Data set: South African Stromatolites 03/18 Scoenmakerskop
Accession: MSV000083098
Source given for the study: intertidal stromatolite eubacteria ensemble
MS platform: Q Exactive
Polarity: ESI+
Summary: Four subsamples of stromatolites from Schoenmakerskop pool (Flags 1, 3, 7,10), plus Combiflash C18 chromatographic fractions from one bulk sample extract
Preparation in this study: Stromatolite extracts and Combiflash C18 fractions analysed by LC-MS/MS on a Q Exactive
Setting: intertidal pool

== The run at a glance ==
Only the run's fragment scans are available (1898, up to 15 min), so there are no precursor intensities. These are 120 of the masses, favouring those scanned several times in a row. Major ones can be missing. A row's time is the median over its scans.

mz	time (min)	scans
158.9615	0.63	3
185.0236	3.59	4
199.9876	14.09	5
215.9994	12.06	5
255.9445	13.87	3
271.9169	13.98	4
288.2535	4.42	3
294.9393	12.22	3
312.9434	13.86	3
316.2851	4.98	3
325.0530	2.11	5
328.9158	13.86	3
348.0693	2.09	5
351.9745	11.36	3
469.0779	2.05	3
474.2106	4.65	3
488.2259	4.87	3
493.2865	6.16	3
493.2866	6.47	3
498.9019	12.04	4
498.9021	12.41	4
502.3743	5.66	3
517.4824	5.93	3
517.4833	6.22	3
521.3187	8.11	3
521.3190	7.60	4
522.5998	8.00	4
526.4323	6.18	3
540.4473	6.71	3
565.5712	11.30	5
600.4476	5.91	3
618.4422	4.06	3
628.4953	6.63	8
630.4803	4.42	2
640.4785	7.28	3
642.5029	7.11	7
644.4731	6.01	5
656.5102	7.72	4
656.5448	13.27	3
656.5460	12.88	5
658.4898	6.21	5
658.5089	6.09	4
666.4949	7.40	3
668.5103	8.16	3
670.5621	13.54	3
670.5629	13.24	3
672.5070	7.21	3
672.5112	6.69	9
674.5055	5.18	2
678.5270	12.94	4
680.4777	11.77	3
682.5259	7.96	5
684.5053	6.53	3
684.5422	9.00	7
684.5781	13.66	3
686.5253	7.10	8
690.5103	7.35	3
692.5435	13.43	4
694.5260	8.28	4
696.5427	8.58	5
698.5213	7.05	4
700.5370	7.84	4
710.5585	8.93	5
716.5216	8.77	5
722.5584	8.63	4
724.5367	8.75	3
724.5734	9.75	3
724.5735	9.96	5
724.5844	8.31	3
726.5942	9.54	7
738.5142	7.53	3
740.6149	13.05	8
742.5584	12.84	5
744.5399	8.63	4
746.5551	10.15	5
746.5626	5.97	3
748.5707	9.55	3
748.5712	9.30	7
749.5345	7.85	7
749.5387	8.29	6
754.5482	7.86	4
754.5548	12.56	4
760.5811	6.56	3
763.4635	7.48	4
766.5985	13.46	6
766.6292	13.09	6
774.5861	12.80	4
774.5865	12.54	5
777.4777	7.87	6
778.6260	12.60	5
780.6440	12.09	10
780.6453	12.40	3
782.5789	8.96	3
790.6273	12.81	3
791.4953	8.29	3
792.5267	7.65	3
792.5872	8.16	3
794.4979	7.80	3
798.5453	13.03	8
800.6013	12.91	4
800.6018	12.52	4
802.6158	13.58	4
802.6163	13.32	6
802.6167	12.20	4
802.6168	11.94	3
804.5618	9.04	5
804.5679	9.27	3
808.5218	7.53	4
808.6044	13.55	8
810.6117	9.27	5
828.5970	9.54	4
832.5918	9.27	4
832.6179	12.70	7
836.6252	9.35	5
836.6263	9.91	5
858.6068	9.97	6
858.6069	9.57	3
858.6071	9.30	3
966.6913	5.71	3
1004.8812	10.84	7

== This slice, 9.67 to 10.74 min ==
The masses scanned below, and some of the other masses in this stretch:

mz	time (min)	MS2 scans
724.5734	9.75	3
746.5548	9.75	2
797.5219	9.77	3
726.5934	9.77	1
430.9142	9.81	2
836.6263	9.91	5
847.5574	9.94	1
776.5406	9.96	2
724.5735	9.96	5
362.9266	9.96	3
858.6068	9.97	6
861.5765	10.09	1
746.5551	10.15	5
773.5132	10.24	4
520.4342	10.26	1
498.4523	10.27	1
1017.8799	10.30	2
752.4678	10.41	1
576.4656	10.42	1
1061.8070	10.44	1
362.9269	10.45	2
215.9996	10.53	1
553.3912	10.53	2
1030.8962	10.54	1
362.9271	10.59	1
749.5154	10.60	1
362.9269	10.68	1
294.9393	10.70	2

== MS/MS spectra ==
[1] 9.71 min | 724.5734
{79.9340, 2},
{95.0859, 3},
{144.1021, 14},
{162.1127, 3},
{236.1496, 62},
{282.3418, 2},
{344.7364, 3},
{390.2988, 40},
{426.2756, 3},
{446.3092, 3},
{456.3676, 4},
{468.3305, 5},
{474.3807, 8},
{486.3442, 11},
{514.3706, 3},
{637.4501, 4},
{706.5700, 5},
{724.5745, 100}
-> Best ion formula, uncertain: C42H78NO8+. This ion alone may not settle the call. Estimated probability 0.72.
Assigned peaks:
- 724.5745: precursor
- 486.3442: C26H48NO7+
- 474.3807: C26H52NO6+
- 456.3676: C26H50NO5+
- 236.1496: C10H22NO5+
- 162.1127: C7H16NO3+
- 144.1021: C7H14NO2+
- 95.0859: C7H11+

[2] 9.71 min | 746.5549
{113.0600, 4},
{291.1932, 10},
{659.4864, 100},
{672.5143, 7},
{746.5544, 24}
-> Best ion formula, uncertain: C42H77NNaO8+. Estimated probability 0.84. Likely class: Sphingolipids. This ion alone may not settle the call.
Assigned peaks:
- 746.5544: precursor
- 291.1932: C16H28NaO3+

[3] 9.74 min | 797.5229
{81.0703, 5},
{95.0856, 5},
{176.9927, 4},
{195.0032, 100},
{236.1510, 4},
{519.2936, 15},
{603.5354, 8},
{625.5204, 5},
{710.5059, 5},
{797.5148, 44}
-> Small ions: 95.0856 C7H11+, 81.0703 C6H9+.

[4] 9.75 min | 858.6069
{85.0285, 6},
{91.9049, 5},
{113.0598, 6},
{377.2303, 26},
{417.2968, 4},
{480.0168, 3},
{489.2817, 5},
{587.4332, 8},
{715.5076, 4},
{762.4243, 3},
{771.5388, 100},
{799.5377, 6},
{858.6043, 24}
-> Small ions: 113.0598 C6H9O2+, 85.0285 C4H5O2+.

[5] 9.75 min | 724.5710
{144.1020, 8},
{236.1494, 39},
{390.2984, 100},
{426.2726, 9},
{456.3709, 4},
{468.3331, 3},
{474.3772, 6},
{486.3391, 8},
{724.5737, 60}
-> Best ion formula, uncertain: C42H78NO8+. Estimated probability 0.86. Likely class: Sphingolipids. This scan alone may not settle the call.
Assigned peaks:
- 724.5737: precursor
- 236.1494: C10H22NO5+
- 144.1020: C7H14NO2+

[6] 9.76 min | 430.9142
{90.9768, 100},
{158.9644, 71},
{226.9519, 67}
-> Likely salt cluster ion. Estimated probability 0.84.

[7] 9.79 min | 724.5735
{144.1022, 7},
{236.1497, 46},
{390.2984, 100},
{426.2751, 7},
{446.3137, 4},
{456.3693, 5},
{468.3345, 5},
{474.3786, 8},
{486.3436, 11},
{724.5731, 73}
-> Ranked ion formulas (unconfirmed): C42H78NO8+, score 0.87. The first would be C42H77NO8 as [M+H]+. Under C42H78NO8+: assigned ions: 486.3436 C26H48NO7+, 474.3786 C26H52NO6+, 468.3345 C26H46NO6+, 456.3693 C26H50NO5+, 236.1497 C10H22NO5+, 144.1022 C7H14NO2+.

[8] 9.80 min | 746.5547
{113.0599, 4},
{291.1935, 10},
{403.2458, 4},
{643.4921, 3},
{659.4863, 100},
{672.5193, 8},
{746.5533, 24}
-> Best ion formula, uncertain: C42H77NNaO8+. Estimated probability 0.85. Likely class: Sphingolipids. This ion alone may not settle the call.
Assigned peaks:
- 746.5533: precursor
- 291.1935: C16H28NaO3+
- 113.0599: C6H9O2+

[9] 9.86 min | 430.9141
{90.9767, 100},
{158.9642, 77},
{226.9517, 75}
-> Likely salt cluster ion. Estimated probability 0.84.

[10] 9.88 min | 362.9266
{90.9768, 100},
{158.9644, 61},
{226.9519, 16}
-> Likely salt cluster ion. Estimated probability 0.94.

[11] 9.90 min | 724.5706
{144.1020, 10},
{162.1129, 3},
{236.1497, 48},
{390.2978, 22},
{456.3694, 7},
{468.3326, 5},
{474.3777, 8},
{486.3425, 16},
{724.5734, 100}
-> Small ions: 162.1129 C7H16NO3+, 144.1020 C7H14NO2+. Ranked ion formulas (unconfirmed): C42H78NO8+, score 0.41; C40H79NNaO8+, score 0.20.

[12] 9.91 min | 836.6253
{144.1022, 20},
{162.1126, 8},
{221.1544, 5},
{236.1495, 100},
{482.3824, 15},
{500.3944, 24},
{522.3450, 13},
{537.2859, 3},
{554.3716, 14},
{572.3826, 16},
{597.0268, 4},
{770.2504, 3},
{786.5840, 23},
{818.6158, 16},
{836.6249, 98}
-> Precursor loses H2O to 818.6158. Small ions: 162.1126 C7H16NO3+, 144.1022 C7H14NO2+.

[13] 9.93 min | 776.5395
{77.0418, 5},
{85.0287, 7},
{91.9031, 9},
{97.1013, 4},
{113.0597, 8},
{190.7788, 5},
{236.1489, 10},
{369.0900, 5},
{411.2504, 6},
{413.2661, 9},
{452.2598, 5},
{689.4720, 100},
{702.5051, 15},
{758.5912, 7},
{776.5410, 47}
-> Small ions: 113.0597 C6H9O2+, 85.0287 C4H5O2+.

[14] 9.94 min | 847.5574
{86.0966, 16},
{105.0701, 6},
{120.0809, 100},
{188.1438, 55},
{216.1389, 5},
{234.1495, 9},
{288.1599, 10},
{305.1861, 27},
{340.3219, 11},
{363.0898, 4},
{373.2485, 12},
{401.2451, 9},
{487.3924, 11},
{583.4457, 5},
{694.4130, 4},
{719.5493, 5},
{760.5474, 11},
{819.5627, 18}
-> Precursor loses CO to 819.5627. Small ions: 120.0809 C8H10N+, 105.0701 C8H9+, 86.0966 C5H12N+.

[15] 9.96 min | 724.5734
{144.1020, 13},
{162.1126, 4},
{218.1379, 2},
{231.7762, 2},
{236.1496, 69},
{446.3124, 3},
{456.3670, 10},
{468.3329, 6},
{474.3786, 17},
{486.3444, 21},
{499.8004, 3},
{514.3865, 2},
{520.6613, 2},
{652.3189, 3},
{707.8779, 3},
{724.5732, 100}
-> Best ion formula, uncertain: C42H78NO8+.
Assigned peaks:
- 724.5732: precursor
- 486.3444: C26H48NO7+
- 474.3786: C26H52NO6+
- 468.3329: C26H46NO6+
- 456.3670: C26H50NO5+
- 446.3124: C23H44NO7+
- 236.1496: C10H22NO5+
- 162.1126: C7H16NO3+
- 144.1020: C7H14NO2+

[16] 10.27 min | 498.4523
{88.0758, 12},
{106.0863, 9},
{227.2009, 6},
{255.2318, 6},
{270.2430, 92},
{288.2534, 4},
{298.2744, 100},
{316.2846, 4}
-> Ion formula C30H60NO4+; adduct and structure open. Estimated probability 0.98. Likely class: Fatty Acyls.
Assigned peaks:
- 316.2846: C18H38NO3+ (loss of C12H22O)
- 298.2744: C18H36NO2+
- 288.2534: C16H34NO3+
- 270.2430: C16H32NO2+
- 255.2318: C16H31O2+
- 227.2009: C14H27O2+
- 106.0863: C4H12NO2+
- 88.0758: C4H10NO+

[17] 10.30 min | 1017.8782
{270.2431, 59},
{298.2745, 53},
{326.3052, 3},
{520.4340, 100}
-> Ion C60H118N2NaO8+, likely [2M+Na]+ of C30H59NO4; structure open. Estimated probability 0.91. Likely class: Fatty Acyls. This ion alone may not settle the call.
Assigned peaks:
- 298.2745: C18H36NO2+
- 270.2431: C16H32NO2+

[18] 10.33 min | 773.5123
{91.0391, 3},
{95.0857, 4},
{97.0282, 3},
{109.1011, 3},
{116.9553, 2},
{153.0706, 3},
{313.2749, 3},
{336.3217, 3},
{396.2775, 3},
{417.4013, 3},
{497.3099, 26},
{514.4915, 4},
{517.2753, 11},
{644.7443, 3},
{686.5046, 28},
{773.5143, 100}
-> Small ions: 153.0706 C12H9+, 109.1011 C8H13+, 95.0857 C7H11+, 91.0391 C3H7O3+.

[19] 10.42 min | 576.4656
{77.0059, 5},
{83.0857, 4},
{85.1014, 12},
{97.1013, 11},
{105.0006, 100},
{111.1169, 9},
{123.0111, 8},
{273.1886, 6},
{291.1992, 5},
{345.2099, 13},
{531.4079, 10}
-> Ion C32H66NO5S+, likely [M+NH4]+ of C32H62O5S; structure open. Estimated probability 0.95. Likely class: Carboxylic acids and derivatives.
Assigned peaks:
- 531.4079: C30H59O5S+ (loss of C2H7N)
- 291.1992: C15H31O3S+
- 273.1886: C15H29O2S+
- 123.0111: C3H7O3S+
- 111.1169: C8H15+
- 105.0006: C3H5O2S+
- 97.1013: C7H13+
- 85.1014: C6H13+
- 83.0857: C6H11+
- 77.0059: C2H5OS+

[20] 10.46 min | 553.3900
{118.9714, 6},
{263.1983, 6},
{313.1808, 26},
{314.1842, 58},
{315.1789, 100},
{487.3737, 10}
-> Best ion formula, uncertain: C30H58NaO5S+. This ion alone may not settle the call. Some main peaks are unassigned, so the spectrum may be mixed.

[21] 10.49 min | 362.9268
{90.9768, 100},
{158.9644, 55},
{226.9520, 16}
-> Likely salt cluster ion. Estimated probability 0.94.

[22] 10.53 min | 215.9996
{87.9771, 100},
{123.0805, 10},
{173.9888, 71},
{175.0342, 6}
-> Precursor loses C2H2O to 173.9888.

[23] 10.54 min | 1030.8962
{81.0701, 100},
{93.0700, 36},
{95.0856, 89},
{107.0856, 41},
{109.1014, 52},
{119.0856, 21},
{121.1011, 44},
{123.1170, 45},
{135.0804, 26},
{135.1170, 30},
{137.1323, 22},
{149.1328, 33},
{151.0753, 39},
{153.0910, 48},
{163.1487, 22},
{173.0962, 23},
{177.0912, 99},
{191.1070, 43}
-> Small ions: 163.1487 C12H19+, 149.1328 C11H17+, 137.1323 C10H17+, 135.1170 C10H15+, 123.1170 C9H15+, 121.1011 C9H13+, 119.0856 C9H11+, 109.1014 C8H13+, 107.0856 C8H11+, 95.0856 C7H11+, 93.0700 C7H9+, 81.0701 C6H9+.

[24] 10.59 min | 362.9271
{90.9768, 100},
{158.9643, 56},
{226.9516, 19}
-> Likely salt cluster ion. Estimated probability 0.80.

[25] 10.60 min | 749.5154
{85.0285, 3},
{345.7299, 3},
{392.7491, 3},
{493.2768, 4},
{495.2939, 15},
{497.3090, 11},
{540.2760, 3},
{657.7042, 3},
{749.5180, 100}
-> Best ion formula, uncertain: C38H73N2O12+. This scan alone may not settle the call. Estimated probability 0.74.
Assigned peaks:
- 749.5180: precursor
- 497.3090: C22H45N2O10+
- 495.2939: C22H43N2O10+
- 493.2768: C22H41N2O10+
- 85.0285: C4H5O2+

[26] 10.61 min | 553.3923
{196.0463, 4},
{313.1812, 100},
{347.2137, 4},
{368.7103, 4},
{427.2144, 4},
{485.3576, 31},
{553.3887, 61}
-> Best ion formula, uncertain: C30H58NaO5S+. This ion alone may not settle the call. Estimated probability 0.57.
Assigned peaks:
- 553.3887: precursor
- 313.1812: C15H30NaO3S+

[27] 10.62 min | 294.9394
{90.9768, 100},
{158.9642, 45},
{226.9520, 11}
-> Likely salt cluster ion. Estimated probability 0.80.

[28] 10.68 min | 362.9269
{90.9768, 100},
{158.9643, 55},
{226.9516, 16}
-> Likely salt cluster ion. Estimated probability 0.94.

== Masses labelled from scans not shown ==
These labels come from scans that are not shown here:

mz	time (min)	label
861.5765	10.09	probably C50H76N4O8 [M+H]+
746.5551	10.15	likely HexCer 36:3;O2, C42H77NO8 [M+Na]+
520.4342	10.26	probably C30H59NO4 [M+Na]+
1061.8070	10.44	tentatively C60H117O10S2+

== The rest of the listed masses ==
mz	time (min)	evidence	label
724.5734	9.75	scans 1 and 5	tentatively C42H78NO8+
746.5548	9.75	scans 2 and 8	tentatively C42H77NNaO8+
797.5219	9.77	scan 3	unknown
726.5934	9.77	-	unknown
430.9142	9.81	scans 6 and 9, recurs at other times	probably a salt cluster ion (perhaps background, or a peak's tail)
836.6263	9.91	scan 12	unknown
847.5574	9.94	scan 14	unknown
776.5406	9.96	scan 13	unknown
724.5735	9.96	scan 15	tentatively C42H78NO8+
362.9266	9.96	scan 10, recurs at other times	probably a salt cluster ion (perhaps background, or a peak's tail)
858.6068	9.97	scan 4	unknown
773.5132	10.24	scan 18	unknown
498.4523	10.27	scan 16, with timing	probably [M+H]+ of the molecule that gives 520.4342 (C30H59NO4)
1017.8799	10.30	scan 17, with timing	probably [2M+Na]+ of the molecule that gives 520.4342 (C30H59NO4)
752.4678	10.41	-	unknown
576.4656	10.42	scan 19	probably C32H62O5S [M+NH4]+
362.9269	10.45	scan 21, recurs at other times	probably a salt cluster ion (perhaps background, or a peak's tail)
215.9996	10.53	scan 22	unknown
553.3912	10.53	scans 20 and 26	tentatively C30H58NaO5S+ (the spectrum may be mixed)
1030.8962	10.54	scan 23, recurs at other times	unknown (perhaps background, or a peak's tail)
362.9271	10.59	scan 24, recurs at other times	probably a salt cluster ion (perhaps background, or a peak's tail)
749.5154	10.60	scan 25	tentatively C38H73N2O12+
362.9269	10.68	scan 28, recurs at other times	probably a salt cluster ion (perhaps background, or a peak's tail)
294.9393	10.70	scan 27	probably a salt cluster ion

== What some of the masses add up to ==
- At 10.26 min, 3 masses probably come from one molecule, C30H59NO4: 520.4342 [M+Na]+, 498.4523 [M+H]+ and 1017.8799 [2M+Na]+.